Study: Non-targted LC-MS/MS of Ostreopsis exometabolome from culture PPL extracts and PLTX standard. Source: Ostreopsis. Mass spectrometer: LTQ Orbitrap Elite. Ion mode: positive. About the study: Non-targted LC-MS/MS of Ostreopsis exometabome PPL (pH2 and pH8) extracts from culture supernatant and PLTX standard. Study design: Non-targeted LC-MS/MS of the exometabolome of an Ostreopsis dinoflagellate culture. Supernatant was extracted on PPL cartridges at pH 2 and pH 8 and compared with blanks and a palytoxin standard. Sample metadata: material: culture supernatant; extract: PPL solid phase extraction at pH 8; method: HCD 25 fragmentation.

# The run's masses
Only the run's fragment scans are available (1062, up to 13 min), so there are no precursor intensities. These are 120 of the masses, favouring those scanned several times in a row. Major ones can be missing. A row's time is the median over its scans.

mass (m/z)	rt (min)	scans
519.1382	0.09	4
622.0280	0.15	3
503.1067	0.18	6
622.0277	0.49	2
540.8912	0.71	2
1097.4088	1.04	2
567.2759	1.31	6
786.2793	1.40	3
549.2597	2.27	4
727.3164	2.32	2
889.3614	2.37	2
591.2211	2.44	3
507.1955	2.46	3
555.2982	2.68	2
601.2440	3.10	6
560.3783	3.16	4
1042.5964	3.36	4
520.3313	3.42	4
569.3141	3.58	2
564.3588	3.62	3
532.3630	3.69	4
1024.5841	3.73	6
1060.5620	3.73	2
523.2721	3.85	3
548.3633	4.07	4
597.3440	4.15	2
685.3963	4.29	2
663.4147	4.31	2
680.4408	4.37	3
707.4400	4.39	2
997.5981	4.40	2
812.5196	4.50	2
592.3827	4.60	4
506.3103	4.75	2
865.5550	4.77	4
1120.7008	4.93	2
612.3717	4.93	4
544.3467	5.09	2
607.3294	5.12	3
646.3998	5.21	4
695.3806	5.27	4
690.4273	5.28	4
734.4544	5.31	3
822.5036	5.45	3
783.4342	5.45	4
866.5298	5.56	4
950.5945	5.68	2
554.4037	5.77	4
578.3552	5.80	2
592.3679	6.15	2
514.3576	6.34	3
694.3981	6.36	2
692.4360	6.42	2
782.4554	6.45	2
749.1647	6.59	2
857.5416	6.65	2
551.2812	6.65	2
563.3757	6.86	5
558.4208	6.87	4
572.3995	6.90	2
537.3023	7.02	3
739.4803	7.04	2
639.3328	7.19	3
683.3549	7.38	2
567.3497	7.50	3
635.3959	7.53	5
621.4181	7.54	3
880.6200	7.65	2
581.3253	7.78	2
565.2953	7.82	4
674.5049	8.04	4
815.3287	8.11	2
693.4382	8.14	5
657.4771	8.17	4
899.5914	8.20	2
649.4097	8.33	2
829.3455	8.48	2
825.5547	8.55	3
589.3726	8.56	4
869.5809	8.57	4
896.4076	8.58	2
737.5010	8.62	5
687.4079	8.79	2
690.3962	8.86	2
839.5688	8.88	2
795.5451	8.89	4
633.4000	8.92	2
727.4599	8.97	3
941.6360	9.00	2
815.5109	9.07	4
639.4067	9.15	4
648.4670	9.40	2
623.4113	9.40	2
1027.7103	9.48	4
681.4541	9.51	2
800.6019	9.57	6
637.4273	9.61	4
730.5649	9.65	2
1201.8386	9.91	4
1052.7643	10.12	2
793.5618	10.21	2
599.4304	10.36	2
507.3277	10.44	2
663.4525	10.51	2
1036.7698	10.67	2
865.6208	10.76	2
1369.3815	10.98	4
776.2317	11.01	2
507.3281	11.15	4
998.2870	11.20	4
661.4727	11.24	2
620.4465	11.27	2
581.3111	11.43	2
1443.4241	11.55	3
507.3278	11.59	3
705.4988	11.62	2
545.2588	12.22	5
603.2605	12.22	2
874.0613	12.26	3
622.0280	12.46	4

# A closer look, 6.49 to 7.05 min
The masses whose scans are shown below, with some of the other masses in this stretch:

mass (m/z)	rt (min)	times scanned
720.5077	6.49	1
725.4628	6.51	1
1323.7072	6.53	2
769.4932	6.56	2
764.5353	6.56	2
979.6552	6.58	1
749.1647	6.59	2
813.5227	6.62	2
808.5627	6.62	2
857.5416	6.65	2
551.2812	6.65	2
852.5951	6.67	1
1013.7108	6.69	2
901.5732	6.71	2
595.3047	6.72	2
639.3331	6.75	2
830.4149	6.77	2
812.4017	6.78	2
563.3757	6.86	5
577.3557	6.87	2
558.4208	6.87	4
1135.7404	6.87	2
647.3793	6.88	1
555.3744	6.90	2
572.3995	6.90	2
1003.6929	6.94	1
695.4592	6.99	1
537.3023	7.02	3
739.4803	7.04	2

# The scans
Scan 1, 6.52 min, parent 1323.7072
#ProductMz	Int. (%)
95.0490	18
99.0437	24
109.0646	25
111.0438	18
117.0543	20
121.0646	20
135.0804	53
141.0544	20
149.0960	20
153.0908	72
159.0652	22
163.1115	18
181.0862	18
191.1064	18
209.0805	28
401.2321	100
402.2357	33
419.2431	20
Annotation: Low-mass fragments fit 163.1115 C11H15O+, 149.0960 C10H13O+, 141.0544 C7H9O3+, 135.0804 C9H11O+, 121.0646 C8H9O+, 117.0543 C5H9O3+, 111.0438 C6H7O2+, 109.0646 C7H9O+, 95.0490 C6H7O+.

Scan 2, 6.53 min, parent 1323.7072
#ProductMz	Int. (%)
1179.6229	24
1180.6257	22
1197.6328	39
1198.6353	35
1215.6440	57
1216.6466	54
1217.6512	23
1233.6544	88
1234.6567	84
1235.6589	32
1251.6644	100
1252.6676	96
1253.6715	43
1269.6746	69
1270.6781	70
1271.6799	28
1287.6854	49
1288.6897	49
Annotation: Losses from the precursor: 2 H2O to 1287.6854, 3 H2O to 1269.6746.

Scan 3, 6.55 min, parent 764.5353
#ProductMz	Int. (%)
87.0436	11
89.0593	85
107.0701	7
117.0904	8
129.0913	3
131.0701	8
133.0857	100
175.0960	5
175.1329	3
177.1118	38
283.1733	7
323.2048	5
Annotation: Best ion formula, uncertain: C36H78NO15+.
Annotated peaks:
  m/z 87.0436 C4H7O2+
  m/z 89.0593 C4H9O2+
  m/z 107.0701 C4H11O3+
  m/z 117.0904 C6H13O2+
  m/z 131.0701 C6H11O3+
  m/z 175.0960 C8H15O4+
  m/z 177.1118 C8H17O4+
  m/z 283.1733 C12H27O7+
  m/z 323.2048 C15H31O7+
Ranked candidates for C36H74O15 [M+NH4]+:
  CCCCCCCCOCCOCCOCCOCCOCCOCCOCCOCCOCCOCCOCCOCCOCCOCCO 43%
  something else 57%

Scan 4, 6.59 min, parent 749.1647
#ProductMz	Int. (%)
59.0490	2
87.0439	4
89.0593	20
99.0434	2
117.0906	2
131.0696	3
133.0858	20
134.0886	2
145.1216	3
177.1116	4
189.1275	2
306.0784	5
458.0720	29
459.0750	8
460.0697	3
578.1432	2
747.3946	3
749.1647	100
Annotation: Best ion formula, uncertain: C37H37N2O9S3+. Likely class: Benzene and substituted derivatives.
Annotated peaks:
  m/z 59.0490 C3H7O+
  m/z 87.0439 C4H7O2+
  m/z 99.0434 C5H7O2+
  m/z 117.0906 C6H13O2+
  m/z 131.0696 C6H11O3+
  m/z 145.1216 C8H17O2+
  m/z 189.1275 C13H17O+
  m/z 306.0784 C15H16NO4S+
  m/z 458.0720 C22H20NO6S2+
  m/z 578.1432 C34H28NO4S2+
  m/z 749.1647 C37H37N2O9S3+ (precursor)

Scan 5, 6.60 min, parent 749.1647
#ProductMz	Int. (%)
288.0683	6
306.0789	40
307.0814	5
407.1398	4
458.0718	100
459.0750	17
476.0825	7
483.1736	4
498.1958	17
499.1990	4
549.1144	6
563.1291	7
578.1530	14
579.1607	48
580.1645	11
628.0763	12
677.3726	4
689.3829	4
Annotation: Ion formula C37H37N2O9S3+; adduct and structure open. Likely class: Benzene and substituted derivatives.
Annotated peaks:
  m/z 288.0683 C15H14NO3S+
  m/z 306.0789 C15H16NO4S+
  m/z 458.0718 C22H20NO6S2+
  m/z 476.0825 C22H22NO7S2+
  m/z 628.0763 C29H26NO9S3+

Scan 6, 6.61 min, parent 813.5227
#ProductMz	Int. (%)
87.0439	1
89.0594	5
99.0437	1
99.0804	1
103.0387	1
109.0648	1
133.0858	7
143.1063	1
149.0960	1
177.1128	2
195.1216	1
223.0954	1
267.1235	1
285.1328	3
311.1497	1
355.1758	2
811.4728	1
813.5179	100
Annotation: Low-mass fragments fit 149.0960 C10H13O+, 109.0648 C7H9O+, 103.0387 C4H7O3+, 99.0804 C6H11O+, 89.0594 C4H9O2+, 87.0439 C4H7O2+. Commonly read as 89.0594 (polyethylene glycol unit), though other structures fit.

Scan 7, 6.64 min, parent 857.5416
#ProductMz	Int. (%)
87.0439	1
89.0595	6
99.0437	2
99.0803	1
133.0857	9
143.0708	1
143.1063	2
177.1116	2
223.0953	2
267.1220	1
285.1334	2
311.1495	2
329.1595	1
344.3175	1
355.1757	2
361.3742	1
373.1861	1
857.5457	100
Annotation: Low-mass fragments fit 143.0708 C7H11O3+, 99.0803 C6H11O+, 89.0595 C4H9O2+, 87.0439 C4H7O2+. Commonly read as 89.0595 (polyethylene glycol unit), though other structures fit.

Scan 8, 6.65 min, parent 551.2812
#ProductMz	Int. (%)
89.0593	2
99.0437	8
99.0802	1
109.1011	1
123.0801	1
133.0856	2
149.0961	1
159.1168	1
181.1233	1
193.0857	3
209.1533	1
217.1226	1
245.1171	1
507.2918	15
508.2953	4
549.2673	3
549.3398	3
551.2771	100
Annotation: Formula candidates: C24H43N2O12+, score 0.20. Losses from the precursor: CO2 to 507.2918. Low-mass fragments fit 99.0802 C6H11O+, 89.0593 C4H9O2+. Commonly read as 89.0593 (polyethylene glycol unit), though other structures fit.

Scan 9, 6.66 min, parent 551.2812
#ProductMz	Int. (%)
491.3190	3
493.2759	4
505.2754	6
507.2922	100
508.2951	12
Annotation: C27H44NaO10+; most likely C27H44O10 as [M+Na]+. No structure assigned.
Annotated peaks:
  m/z 505.2754 C26H42NaO8+ (loss of CH2O2)
  m/z 507.2922 C26H44NaO8+ (loss of CO2)

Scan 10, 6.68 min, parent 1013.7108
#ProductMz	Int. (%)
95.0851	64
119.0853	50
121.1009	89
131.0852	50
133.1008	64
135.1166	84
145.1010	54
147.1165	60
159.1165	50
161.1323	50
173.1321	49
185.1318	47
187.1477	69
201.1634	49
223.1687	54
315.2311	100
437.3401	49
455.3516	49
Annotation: Low-mass fragments fit 173.1321 C13H17+, 161.1323 C12H17+, 159.1165 C12H15+, 147.1165 C11H15+, 145.1010 C11H13+, 135.1166 C10H15+, 131.0852 C10H11+, 121.1009 C9H13+, 119.0853 C9H11+, 95.0851 C7H11+.

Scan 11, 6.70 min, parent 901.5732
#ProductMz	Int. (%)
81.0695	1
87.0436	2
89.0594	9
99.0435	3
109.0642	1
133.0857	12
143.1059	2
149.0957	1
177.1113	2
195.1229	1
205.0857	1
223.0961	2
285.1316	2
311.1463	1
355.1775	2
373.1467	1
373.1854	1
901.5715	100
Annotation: Low-mass fragments fit 89.0594 C4H9O2+, 87.0436 C4H7O2+, 81.0695 C6H9+. Commonly read as 89.0594 (polyethylene glycol unit), though other structures fit.

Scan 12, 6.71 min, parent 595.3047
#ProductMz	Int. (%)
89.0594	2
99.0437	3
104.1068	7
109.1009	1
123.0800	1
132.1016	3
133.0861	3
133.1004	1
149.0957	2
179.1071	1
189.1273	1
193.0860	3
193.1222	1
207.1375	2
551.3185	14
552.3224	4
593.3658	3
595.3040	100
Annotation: Low-mass fragments fit 132.1016 C6H14NO2+, 109.1009 C8H13+, 104.1068 C5H14NO+, 89.0594 C4H9O2+. Commonly read as 104.1068 (choline), 89.0594 (polyethylene glycol unit), though other structures fit.

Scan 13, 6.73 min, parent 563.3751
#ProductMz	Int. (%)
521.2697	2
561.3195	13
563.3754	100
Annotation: Ion formula C27H56NaO10+; adduct and structure open. This ion alone may not settle the call.

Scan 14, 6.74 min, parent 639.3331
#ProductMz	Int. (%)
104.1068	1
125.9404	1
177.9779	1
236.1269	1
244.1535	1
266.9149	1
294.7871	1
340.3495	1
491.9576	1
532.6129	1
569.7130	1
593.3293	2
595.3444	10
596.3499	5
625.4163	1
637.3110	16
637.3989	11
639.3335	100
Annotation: Losses from the precursor: CO2 to 595.3444. Low-mass fragments fit 104.1068 C5H14NO+.

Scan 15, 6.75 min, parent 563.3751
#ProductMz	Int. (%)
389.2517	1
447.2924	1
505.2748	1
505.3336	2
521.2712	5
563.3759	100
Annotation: Ion formula C27H56NaO10+; adduct and structure open. This ion alone may not settle the call.

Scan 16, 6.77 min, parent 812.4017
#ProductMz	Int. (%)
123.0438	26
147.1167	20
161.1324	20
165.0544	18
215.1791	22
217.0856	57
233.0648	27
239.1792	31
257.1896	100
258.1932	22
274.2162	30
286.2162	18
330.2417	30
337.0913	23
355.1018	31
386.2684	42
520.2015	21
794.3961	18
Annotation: Low-mass fragments fit 161.1324 C12H17+, 147.1167 C11H15+, 123.0438 C7H7O2+.

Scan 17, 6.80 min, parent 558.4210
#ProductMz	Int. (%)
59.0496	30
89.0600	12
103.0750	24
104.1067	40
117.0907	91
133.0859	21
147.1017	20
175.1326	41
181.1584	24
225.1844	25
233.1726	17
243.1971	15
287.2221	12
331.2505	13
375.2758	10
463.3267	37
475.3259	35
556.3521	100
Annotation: Best ion formula, uncertain: C27H60NO10+.
Annotated peaks:
  m/z 59.0496 C3H7O+
  m/z 89.0600 C4H9O2+
  m/z 103.0750 C5H11O2+
  m/z 117.0907 C6H13O2+
  m/z 147.1017 C7H15O3+
  m/z 175.1326 C9H19O3+
  m/z 181.1584 C12H21O+
  m/z 225.1844 C14H25O2+
  m/z 243.1971 C17H25N+•
  m/z 287.2221 C16H31O4+
  m/z 463.3267 C24H47O8+

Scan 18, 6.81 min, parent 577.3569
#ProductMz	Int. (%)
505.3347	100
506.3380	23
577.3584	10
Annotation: C27H54NaO11+; most likely C27H54O11 as [M+Na]+. No structure assigned. A better scan would help confirm this.
Ranked candidates for C27H54O11 [M+Na]+:
  CCCCCCCCOCCOCCOCCOCCOCCOCCOCCOCCOCCC(=O)O 41%
  something else 59%

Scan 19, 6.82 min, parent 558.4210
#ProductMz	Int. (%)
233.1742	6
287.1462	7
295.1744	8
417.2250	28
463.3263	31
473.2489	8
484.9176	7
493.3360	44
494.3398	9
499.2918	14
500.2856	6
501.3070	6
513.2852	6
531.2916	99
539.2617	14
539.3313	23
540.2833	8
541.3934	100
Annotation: Best ion formula, uncertain: C27H60NO10+. This ion alone may not settle the call. Much of the strong signal is not assigned to this ion.

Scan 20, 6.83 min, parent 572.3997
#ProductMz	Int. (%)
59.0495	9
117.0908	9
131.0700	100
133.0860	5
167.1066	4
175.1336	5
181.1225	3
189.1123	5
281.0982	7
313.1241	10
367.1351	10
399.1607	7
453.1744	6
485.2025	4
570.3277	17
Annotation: Appears at about the same time as scan 18, and together they fit one molecule, C27H54O11, as [M+Na]+ there and [M+NH4]+ here. So this ion is probably C27H58NO11+.
Annotated peaks:
  m/z 59.0495 C3H7O+
  m/z 117.0908 C6H13O2+
  m/z 131.0700 C6H11O3+
  m/z 189.1123 C9H17O4+
Ranked candidates for C27H54O11 [M+NH4]+:
  CC(O)COC(C)COC(C)COC(C)COC(C)COC(C)COC(C)COC(C)COC(C)C(=O)O (in silico) 19%
  CC(O)COC(C)COC(C)COC(C)C(=O)OC(C)COC(C)COC(C)COC(C)COC(C)CO 6%
  CC(O)COC(C)COC(C)COC(C)COC(C)COC(C)COC(C)COC(C)COCCC(=O)O 3%
  something else 72%

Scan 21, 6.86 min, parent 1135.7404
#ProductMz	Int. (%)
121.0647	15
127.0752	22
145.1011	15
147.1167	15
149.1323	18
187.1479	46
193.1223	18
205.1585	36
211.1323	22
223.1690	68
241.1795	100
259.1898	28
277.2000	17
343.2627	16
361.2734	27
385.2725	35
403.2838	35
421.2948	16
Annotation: Low-mass fragments fit 149.1323 C11H17+, 147.1167 C11H15+, 145.1011 C11H13+, 127.0752 C7H11O2+, 121.0647 C8H9O+.

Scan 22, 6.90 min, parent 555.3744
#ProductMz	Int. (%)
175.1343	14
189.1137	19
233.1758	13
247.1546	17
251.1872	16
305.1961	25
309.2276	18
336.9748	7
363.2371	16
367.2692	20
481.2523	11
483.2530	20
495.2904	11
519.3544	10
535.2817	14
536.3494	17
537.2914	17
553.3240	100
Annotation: Elutes with scan 18, and together they fit one molecule, C27H54O11, as [M+Na]+ there and [M+H]+ here. That would make the ion C27H55O11+.

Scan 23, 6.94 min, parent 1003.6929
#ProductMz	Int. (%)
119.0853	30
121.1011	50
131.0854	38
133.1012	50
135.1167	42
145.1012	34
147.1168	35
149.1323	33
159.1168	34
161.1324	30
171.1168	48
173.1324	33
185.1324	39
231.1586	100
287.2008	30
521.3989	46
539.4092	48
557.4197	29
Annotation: Low-mass fragments fit 173.1324 C13H17+, 171.1168 C13H15+, 161.1324 C12H17+, 159.1168 C12H15+, 149.1323 C11H17+, 147.1168 C11H15+, 145.1012 C11H13+, 135.1167 C10H15+, 131.0854 C10H11+, 121.1011 C9H13+, 119.0853 C9H11+.

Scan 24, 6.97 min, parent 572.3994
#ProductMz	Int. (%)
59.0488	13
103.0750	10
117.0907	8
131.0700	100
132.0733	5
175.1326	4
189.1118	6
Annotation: Comes out with scan 18, and the two masses fit one molecule, C27H54O11, as [M+Na]+ there and [M+NH4]+ here. So this ion is probably C27H58NO11+.
Annotated peaks:
  m/z 59.0488 C3H7O+
  m/z 103.0750 C5H11O2+
  m/z 117.0907 C6H13O2+
  m/z 131.0700 C6H11O3+
  m/z 189.1118 C9H17O4+
Ranked candidates for C27H54O11 [M+NH4]+:
  CC(O)COC(C)COC(C)COC(C)COC(C)COC(C)COC(C)COC(C)COC(C)C(=O)O (in silico) 21%
  CC(O)COC(C)COC(C)COC(C)C(=O)OC(C)COC(C)COC(C)COC(C)COC(C)CO 6%
  CC(O)COC(C)COC(C)COC(C)COC(C)COC(C)COC(C)COC(C)COCCC(=O)O 4%
  something else 69%

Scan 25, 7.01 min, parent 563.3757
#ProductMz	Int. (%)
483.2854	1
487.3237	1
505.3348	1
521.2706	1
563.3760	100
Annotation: Tentatively PPG (9), CC(O)COC(C)COC(C)COC(C)COC(C)COC(C)COC(C)COC(C)COC(C)CO (C27H56O10, [M+Na]+). This ion alone may not settle the call.

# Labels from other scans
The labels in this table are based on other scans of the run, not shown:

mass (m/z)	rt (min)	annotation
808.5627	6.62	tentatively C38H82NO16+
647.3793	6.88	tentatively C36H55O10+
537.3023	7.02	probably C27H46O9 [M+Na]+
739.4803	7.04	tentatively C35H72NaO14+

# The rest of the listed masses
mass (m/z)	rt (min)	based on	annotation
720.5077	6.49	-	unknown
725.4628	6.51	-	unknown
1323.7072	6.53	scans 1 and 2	unknown
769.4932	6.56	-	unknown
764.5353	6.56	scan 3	tentatively C36H78NO15+
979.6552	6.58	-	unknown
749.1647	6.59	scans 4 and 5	tentatively C37H37N2O9S3+
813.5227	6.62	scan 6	unknown
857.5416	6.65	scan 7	unknown
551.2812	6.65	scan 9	probably C27H44O10 [M+Na]+
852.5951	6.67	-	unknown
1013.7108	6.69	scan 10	unknown
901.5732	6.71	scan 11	unknown
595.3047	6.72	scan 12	unknown
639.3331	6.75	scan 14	unknown
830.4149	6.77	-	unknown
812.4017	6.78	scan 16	unknown
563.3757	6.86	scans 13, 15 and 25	tentatively PPG (9), C27H56O10 [M+Na]+, usually a lab contaminant
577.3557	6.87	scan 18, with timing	probably [M+Na]+ of the molecule that gives 572.3995 (C27H54O11)
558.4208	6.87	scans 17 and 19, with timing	probably [M+NH4]+ of the molecule that gives 563.3757 (tentatively PPG (9)), usually a lab contaminant
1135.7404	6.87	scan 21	unknown
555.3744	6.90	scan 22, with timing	probably [M+H]+ of the molecule that gives 572.3995 (C27H54O11)
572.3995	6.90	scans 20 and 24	probably C27H54O11 [M+NH4]+
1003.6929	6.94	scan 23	unknown
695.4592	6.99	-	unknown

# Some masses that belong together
- At 6.86 min, 2 masses probably come from one molecule, tentatively PPG (9) (C27H56O10), usually a lab contaminant: 563.3757 [M+Na]+ and 558.4208 [M+NH4]+.
- At 6.90 min, 3 masses probably come from one molecule, C27H54O11: 572.3995 [M+NH4]+, 555.3744 [M+H]+ and 577.3557 [M+Na]+.